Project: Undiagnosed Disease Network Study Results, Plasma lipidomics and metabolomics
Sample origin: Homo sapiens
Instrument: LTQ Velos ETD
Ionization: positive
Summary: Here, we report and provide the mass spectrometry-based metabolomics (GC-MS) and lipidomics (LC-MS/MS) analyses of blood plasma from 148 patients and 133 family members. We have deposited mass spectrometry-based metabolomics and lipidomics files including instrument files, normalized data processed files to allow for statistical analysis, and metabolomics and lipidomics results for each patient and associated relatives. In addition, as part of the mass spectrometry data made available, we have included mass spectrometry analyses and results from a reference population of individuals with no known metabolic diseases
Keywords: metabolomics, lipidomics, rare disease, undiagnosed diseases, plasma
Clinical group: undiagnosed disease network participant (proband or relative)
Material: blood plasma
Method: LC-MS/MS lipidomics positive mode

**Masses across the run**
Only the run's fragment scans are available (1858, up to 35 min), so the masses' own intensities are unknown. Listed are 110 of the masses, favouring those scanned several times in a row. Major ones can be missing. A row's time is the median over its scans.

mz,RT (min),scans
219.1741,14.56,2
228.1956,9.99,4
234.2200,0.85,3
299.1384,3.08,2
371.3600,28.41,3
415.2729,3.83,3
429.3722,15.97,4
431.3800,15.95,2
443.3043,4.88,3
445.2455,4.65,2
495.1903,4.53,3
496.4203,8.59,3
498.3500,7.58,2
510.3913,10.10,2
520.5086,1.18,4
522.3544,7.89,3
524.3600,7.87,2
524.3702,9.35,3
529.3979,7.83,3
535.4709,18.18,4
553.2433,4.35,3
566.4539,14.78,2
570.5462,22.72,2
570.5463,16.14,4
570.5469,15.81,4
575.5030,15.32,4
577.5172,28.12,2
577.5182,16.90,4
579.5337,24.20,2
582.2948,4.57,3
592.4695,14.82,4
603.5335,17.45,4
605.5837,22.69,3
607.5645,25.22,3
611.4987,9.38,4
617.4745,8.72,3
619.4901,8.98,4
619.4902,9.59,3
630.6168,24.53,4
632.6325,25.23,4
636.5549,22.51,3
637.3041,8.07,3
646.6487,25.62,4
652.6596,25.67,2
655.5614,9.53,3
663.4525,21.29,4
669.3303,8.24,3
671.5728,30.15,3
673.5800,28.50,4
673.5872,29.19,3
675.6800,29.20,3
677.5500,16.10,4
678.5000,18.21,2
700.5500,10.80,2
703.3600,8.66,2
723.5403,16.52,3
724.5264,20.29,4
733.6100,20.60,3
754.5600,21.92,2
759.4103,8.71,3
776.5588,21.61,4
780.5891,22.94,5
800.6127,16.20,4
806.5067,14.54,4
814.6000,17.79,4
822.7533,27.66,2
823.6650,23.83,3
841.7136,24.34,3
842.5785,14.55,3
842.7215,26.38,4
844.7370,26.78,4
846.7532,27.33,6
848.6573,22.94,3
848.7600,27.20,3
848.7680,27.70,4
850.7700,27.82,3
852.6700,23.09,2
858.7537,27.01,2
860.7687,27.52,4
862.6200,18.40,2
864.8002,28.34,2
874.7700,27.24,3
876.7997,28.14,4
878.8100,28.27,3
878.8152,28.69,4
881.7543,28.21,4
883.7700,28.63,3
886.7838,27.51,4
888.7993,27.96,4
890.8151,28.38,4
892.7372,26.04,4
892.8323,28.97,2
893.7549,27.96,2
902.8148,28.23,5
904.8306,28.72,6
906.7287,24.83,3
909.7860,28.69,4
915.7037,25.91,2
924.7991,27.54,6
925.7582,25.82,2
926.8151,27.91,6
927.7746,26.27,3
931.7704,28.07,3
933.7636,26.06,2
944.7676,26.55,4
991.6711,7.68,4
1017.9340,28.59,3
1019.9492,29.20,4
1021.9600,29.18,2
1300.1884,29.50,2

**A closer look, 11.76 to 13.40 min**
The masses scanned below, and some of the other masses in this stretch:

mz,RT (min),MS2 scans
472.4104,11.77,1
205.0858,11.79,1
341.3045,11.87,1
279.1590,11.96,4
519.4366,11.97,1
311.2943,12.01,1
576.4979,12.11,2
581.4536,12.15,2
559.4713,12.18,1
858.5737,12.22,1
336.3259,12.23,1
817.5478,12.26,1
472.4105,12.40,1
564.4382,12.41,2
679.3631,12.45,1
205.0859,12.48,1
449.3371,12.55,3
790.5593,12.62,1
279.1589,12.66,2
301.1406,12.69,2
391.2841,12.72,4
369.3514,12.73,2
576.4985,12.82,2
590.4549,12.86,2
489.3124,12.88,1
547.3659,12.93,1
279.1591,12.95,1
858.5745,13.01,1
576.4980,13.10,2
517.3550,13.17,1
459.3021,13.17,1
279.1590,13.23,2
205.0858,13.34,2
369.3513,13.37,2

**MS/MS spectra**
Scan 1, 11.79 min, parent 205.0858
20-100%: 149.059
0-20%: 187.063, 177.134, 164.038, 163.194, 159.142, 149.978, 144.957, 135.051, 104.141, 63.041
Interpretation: Ion formula probably C12H13O3+.
Peak formulas, by exact mass:
- m/z 149.059 C9H9O2+ loss of C3H4O

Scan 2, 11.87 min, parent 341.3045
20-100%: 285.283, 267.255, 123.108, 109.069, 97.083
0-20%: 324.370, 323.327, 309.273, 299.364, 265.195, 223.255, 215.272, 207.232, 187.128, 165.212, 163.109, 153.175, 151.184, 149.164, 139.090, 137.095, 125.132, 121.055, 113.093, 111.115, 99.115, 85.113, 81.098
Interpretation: Composition C21H41O3+; not identified further. This scan alone may not settle the call. Some main peaks are unassigned, so the spectrum may be mixed.

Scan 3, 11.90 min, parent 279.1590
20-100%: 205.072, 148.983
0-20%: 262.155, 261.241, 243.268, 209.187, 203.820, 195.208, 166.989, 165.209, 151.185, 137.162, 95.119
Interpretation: Composition C16H23O4+; not identified further. This scan alone may not settle the call. Some main peaks are unassigned, so the spectrum may be mixed.

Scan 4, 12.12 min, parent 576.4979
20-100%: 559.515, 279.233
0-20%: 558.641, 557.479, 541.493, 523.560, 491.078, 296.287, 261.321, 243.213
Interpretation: Ion formula probably C36H66NO4+. This scan alone may not settle the call. Some main peaks are unassigned, so the spectrum may be mixed.

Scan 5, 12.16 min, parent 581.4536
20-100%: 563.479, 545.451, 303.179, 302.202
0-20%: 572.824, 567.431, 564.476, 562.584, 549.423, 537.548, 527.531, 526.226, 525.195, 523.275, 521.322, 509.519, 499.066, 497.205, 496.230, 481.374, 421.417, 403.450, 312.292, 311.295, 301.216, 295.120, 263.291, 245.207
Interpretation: Composition C36H62NaO4+; not identified further. Another ion of the same compound would help confirm this.

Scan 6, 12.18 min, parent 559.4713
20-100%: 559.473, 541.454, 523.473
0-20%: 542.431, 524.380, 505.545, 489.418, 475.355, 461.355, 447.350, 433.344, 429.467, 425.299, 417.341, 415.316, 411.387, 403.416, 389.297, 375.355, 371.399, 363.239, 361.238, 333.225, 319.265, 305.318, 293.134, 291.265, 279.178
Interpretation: Ion formula probably C36H63O4+.

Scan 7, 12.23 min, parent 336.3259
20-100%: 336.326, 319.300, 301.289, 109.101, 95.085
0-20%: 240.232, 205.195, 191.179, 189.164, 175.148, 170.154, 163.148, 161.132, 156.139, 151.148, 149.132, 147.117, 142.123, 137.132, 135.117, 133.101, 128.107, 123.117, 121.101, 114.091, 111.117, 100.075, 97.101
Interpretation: A weak lead: FA 22:2 amide, C22H41NO, [M+H]+.
Peak formulas, by exact mass:
- m/z 336.326 precursor
- m/z 319.300 C22H39O+ loss of NH3
- m/z 301.289 C22H37+ loss of H2O + NH3
- m/z 240.232 C15H30NO+ loss of C7H12
- m/z 205.195 C15H25+
- m/z 191.179 C14H23+
- m/z 175.148 C13H19+
- m/z 170.154 C10H20NO+
- m/z 163.148 C12H19+
- m/z 161.132 C12H17+
- m/z 156.139 C9H18NO+
- m/z 151.148 C11H19+
- m/z 149.132 C11H17+
- m/z 147.117 C11H15+
- m/z 142.123 C8H16NO+
- m/z 137.132 C10H17+
- m/z 135.117 C10H15+
- m/z 133.101 C10H13+
- m/z 128.107 C7H14NO+
- m/z 123.117 C9H15+
- m/z 121.101 C9H13+
- m/z 114.091 C6H12NO+
- m/z 111.117 C8H15+
- m/z 109.101 C8H13+
- m/z 100.075 C5H10NO+
- m/z 97.101 C7H13+
- m/z 95.085 C7H11+

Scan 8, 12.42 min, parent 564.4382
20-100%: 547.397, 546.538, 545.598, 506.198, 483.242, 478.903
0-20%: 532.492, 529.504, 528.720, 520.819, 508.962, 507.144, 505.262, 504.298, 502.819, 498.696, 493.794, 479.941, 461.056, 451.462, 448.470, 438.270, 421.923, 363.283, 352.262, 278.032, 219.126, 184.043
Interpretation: Composition C30H63NO6P+; not identified further. This scan alone may not settle the call.

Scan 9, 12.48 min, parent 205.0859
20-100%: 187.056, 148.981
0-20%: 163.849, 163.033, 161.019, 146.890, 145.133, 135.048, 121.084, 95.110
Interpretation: Ion formula probably C12H13O3+. This scan alone may not settle the call. Some main peaks are unassigned, so the spectrum may be mixed.

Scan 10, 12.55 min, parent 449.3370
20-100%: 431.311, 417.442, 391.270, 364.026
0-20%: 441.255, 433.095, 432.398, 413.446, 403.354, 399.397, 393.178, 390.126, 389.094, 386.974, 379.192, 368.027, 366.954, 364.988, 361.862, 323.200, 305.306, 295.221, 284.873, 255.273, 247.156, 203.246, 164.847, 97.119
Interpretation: Ion formula probably C26H45N2O4+. This scan alone may not settle the call. Some main peaks are unassigned, so the spectrum may be mixed.

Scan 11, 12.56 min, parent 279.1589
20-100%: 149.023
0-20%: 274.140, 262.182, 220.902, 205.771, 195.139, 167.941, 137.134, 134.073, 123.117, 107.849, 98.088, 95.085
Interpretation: Tentatively Dibutyl phthalate, CCCCOC(=O)c1ccccc1C(=O)OCCCC or a related isomer (C16H22O4, [M+H]+).
Peak formulas, by exact mass:
- m/z 149.023 C8H5O3+
- m/z 95.085 C7H11+

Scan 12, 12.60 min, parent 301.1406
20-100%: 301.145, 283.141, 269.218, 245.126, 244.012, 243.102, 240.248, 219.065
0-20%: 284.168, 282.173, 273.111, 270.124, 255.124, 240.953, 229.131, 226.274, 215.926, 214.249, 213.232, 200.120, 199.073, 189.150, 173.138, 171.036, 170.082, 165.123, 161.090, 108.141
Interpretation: Fragments with one fitting formula: 170.082 C8H12NO3+, 165.123 C6H17N2O3+.

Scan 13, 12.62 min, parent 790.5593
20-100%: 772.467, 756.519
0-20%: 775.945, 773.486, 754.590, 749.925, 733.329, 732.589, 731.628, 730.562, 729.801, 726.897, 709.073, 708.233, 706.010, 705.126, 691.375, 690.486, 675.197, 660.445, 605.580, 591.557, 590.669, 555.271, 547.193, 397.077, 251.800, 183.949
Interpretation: Ion formula probably C42H81NO10P+. This scan alone may not settle the call. Some main peaks are unassigned, so the spectrum may be mixed.

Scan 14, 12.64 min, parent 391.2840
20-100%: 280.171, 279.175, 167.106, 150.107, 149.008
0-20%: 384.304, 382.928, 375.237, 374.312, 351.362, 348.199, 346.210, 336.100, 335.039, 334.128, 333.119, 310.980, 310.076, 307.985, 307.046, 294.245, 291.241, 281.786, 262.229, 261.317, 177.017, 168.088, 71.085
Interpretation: Ion formula probably C24H39O4+. This scan alone may not settle the call. Some main peaks are unassigned, so the spectrum may be mixed.

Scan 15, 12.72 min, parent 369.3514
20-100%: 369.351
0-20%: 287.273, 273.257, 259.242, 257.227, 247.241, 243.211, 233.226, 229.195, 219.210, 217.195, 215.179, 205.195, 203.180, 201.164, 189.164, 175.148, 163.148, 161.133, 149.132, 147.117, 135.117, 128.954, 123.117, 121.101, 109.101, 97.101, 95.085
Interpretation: [M+H-H2O]+ of C27H46O; best candidate, uncertain: Cholesterol, CC(C)CCCC(C)C1CCC2C3CC=C4CC(O)CCC4(C)C3CCC12C.
Peak formulas, by exact mass:
- m/z 369.351 precursor
- m/z 287.273 C21H35+ loss of C6H10
- m/z 273.257 C20H33+ loss of C7H12
- m/z 259.242 C19H31+
- m/z 257.227 C19H29+
- m/z 247.241 C18H31+
- m/z 243.211 C18H27+
- m/z 233.226 C17H29+
- m/z 229.195 C17H25+
- m/z 219.210 C16H27+
- m/z 217.195 C16H25+
- m/z 215.179 C16H23+
- m/z 205.195 C15H25+
- m/z 203.180 C15H23+
- m/z 201.164 C15H21+
- m/z 189.164 C14H21+
- m/z 175.148 C13H19+
- m/z 163.148 C12H19+
- m/z 161.133 C12H17+
- m/z 149.132 C11H17+
- m/z 147.117 C11H15+
- m/z 135.117 C10H15+
- m/z 123.117 C9H15+
- m/z 121.101 C9H13+
- m/z 109.101 C8H13+
- m/z 97.101 C7H13+
- m/z 95.085 C7H11+
Possible structures for C27H46O [M+H-H2O]+ (probability):
- 0.61 Cholesterol, CC(C)CCCC(C)C1CCC2C3CC=C4CC(O)CCC4(C)C3CCC12C
- 0.39 none of these

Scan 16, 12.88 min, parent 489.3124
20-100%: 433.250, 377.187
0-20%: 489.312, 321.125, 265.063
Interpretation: C29H46O4P+; most likely C29H45O4P as [M+H]+. No structure assigned.
Peak formulas, by exact mass:
- m/z 489.312 precursor
- m/z 433.250 C25H38O4P+ loss of C4H8
- m/z 377.187 C21H30O4P+
- m/z 321.125 C17H22O4P+
Possible structures for C29H45O4P [M+H]+ (probability):
- 0.37 bis(2,4-ditert-butylphenyl) methyl phosphate, COP(=O)(Oc1ccc(C(C)(C)C)cc1C(C)(C)C)Oc1ccc(C(C)(C)C)cc1C(C)(C)C
- 0.63 none of these

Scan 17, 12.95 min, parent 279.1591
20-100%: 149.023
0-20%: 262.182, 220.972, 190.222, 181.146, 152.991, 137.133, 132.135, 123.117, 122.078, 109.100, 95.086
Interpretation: C16H23O4+; most likely C16H22O4 as [M+H]+. No structure assigned.
Peak formulas, by exact mass:
- m/z 149.023 C8H5O3+
- m/z 123.117 C9H15+
- m/z 95.086 C7H11+

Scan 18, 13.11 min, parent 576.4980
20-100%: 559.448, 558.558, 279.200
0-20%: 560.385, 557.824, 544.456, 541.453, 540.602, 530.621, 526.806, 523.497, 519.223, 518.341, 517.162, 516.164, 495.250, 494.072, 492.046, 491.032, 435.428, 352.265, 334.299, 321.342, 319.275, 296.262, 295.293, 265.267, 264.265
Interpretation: Ion formula probably C36H66NO4+. This scan alone may not settle the call. Some main peaks are unassigned, so the spectrum may be mixed.

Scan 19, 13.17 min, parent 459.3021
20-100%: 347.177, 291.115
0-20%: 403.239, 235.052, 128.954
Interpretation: Ion formula probably C28H44O3P+.
Peak formulas, by exact mass:
- m/z 403.239 C24H36O3P+ loss of C4H8
- m/z 347.177 C20H28O3P+
- m/z 291.115 C16H20O3P+
Possible structures for C28H43O3P [M+H]+ (probability):
- 0.45 bis(2,4-ditert-butylphenyl) hydrogen phosphite, CC(C)(C)c1ccc(OP(O)Oc2ccc(C(C)(C)C)cc2C(C)(C)C)c(C(C)(C)C)c1
- 0.55 none of these

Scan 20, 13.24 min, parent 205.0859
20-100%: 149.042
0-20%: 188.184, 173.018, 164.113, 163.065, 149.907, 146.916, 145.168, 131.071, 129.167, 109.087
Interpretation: Ion formula probably C12H13O3+. This scan alone may not settle the call. Some main peaks are unassigned, so the spectrum may be mixed.

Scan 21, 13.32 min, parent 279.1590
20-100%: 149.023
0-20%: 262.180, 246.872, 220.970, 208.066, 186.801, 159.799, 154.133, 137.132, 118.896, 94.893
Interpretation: C16H23O4+; most likely C16H22O4 as [M+H]+. No structure assigned. This scan alone may not settle the call.
Peak formulas, by exact mass:
- m/z 149.023 C8H5O3+
Possible structures for C16H22O4 [M+H]+ (probability):
- 0.25 Dibutyl phthalate, CCCCOC(=O)c1ccccc1C(=O)OCCCC
- 0.06 Diisobutyl phthalate, CC(C)COC(=O)c1ccccc1C(=O)OCC(C)C
- 0.05 Octyl hydrogen phthalate, CCCCCCCCOC(=O)c1ccccc1C(=O)O
- 0.64 none of these

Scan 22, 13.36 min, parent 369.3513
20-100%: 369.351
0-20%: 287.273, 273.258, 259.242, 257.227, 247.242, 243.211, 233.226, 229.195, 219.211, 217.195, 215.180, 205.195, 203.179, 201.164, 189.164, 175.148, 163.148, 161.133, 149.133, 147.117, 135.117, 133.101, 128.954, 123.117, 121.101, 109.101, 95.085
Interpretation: [M+H-H2O]+ of C27H46O; best candidate, uncertain: Cholesterol, CC(C)CCCC(C)C1CCC2C3CC=C4CC(O)CCC4(C)C3CCC12C.
Peak formulas, by exact mass:
- m/z 369.351 precursor
- m/z 287.273 C21H35+ loss of C6H10
- m/z 273.258 C20H33+ loss of C7H12
- m/z 259.242 C19H31+
- m/z 257.227 C19H29+
- m/z 247.242 C18H31+
- m/z 243.211 C18H27+
- m/z 233.226 C17H29+
- m/z 229.195 C17H25+
- m/z 219.211 C16H27+
- m/z 217.195 C16H25+
- m/z 215.180 C16H23+
- m/z 205.195 C15H25+
- m/z 203.179 C15H23+
- m/z 201.164 C15H21+
- m/z 189.164 C14H21+
- m/z 175.148 C13H19+
- m/z 163.148 C12H19+
- m/z 161.133 C12H17+
- m/z 149.133 C11H17+
- m/z 147.117 C11H15+
- m/z 135.117 C10H15+
- m/z 133.101 C10H13+
- m/z 123.117 C9H15+
- m/z 121.101 C9H13+
- m/z 109.101 C8H13+
- m/z 95.085 C7H11+
Possible structures for C27H46O [M+H-H2O]+ (probability):
- 0.61 Cholesterol, CC(C)CCCC(C)C1CCC2C3CC=C4CC(O)CCC4(C)C3CCC12C
- 0.39 none of these

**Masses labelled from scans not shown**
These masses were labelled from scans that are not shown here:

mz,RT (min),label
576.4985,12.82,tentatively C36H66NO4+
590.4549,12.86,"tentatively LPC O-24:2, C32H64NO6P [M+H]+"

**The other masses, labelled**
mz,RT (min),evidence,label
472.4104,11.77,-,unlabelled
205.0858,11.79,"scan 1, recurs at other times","tentatively C12H13O3+ (perhaps background, or a peak's tail)"
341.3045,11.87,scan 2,probably C21H41O3+ (the spectrum may be mixed)
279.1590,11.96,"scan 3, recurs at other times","probably C16H23O4+ (the spectrum may be mixed) (perhaps background, or a peak's tail)"
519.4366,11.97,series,"likely an ethoxylated polymer, in a series 44.026 Da apart in neutral mass"
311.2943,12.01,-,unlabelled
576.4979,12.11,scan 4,tentatively C36H66NO4+ (the spectrum may be mixed)
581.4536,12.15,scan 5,probably C36H62NaO4+
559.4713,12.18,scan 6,tentatively C36H63O4+
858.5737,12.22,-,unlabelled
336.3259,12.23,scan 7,"tentatively FA 22:2 amide, C22H41NO [M+H]+, usually a lab contaminant"
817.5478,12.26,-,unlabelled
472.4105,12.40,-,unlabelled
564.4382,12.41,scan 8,probably C30H63NO6P+
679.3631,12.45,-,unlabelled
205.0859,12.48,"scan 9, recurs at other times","tentatively C12H13O3+ (the spectrum may be mixed) (perhaps background, or a peak's tail)"
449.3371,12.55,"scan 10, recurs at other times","tentatively C26H45N2O4+ (the spectrum may be mixed) (perhaps background, or a peak's tail)"
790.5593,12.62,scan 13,tentatively C42H81NO10P+ (the spectrum may be mixed)
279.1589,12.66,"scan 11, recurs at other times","tentatively Dibutyl phthalate or an isomer, C16H22O4 [M+H]+, usually a lab contaminant (perhaps background, or a peak's tail)"
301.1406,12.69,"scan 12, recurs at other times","unlabelled (perhaps background, or a peak's tail)"
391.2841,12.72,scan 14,tentatively C24H39O4+ (the spectrum may be mixed)
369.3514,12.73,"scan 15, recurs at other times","tentatively Cholesterol, C27H46O [M+H-H2O]+ (perhaps background, or a peak's tail)"
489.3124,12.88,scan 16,probably C29H45O4P [M+H]+
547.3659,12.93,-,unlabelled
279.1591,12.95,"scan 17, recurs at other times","probably C16H22O4 [M+H]+ (perhaps background, or a peak's tail)"
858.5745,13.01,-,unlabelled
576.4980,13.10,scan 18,tentatively C36H66NO4+ (the spectrum may be mixed)
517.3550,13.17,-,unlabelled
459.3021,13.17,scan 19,tentatively C28H44O3P+
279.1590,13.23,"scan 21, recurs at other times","probably C16H22O4 [M+H]+ (perhaps background, or a peak's tail)"
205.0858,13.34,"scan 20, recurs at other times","tentatively C12H13O3+ (the spectrum may be mixed) (perhaps background, or a peak's tail)"
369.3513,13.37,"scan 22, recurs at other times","tentatively Cholesterol, C27H46O [M+H-H2O]+ (perhaps background, or a peak's tail)"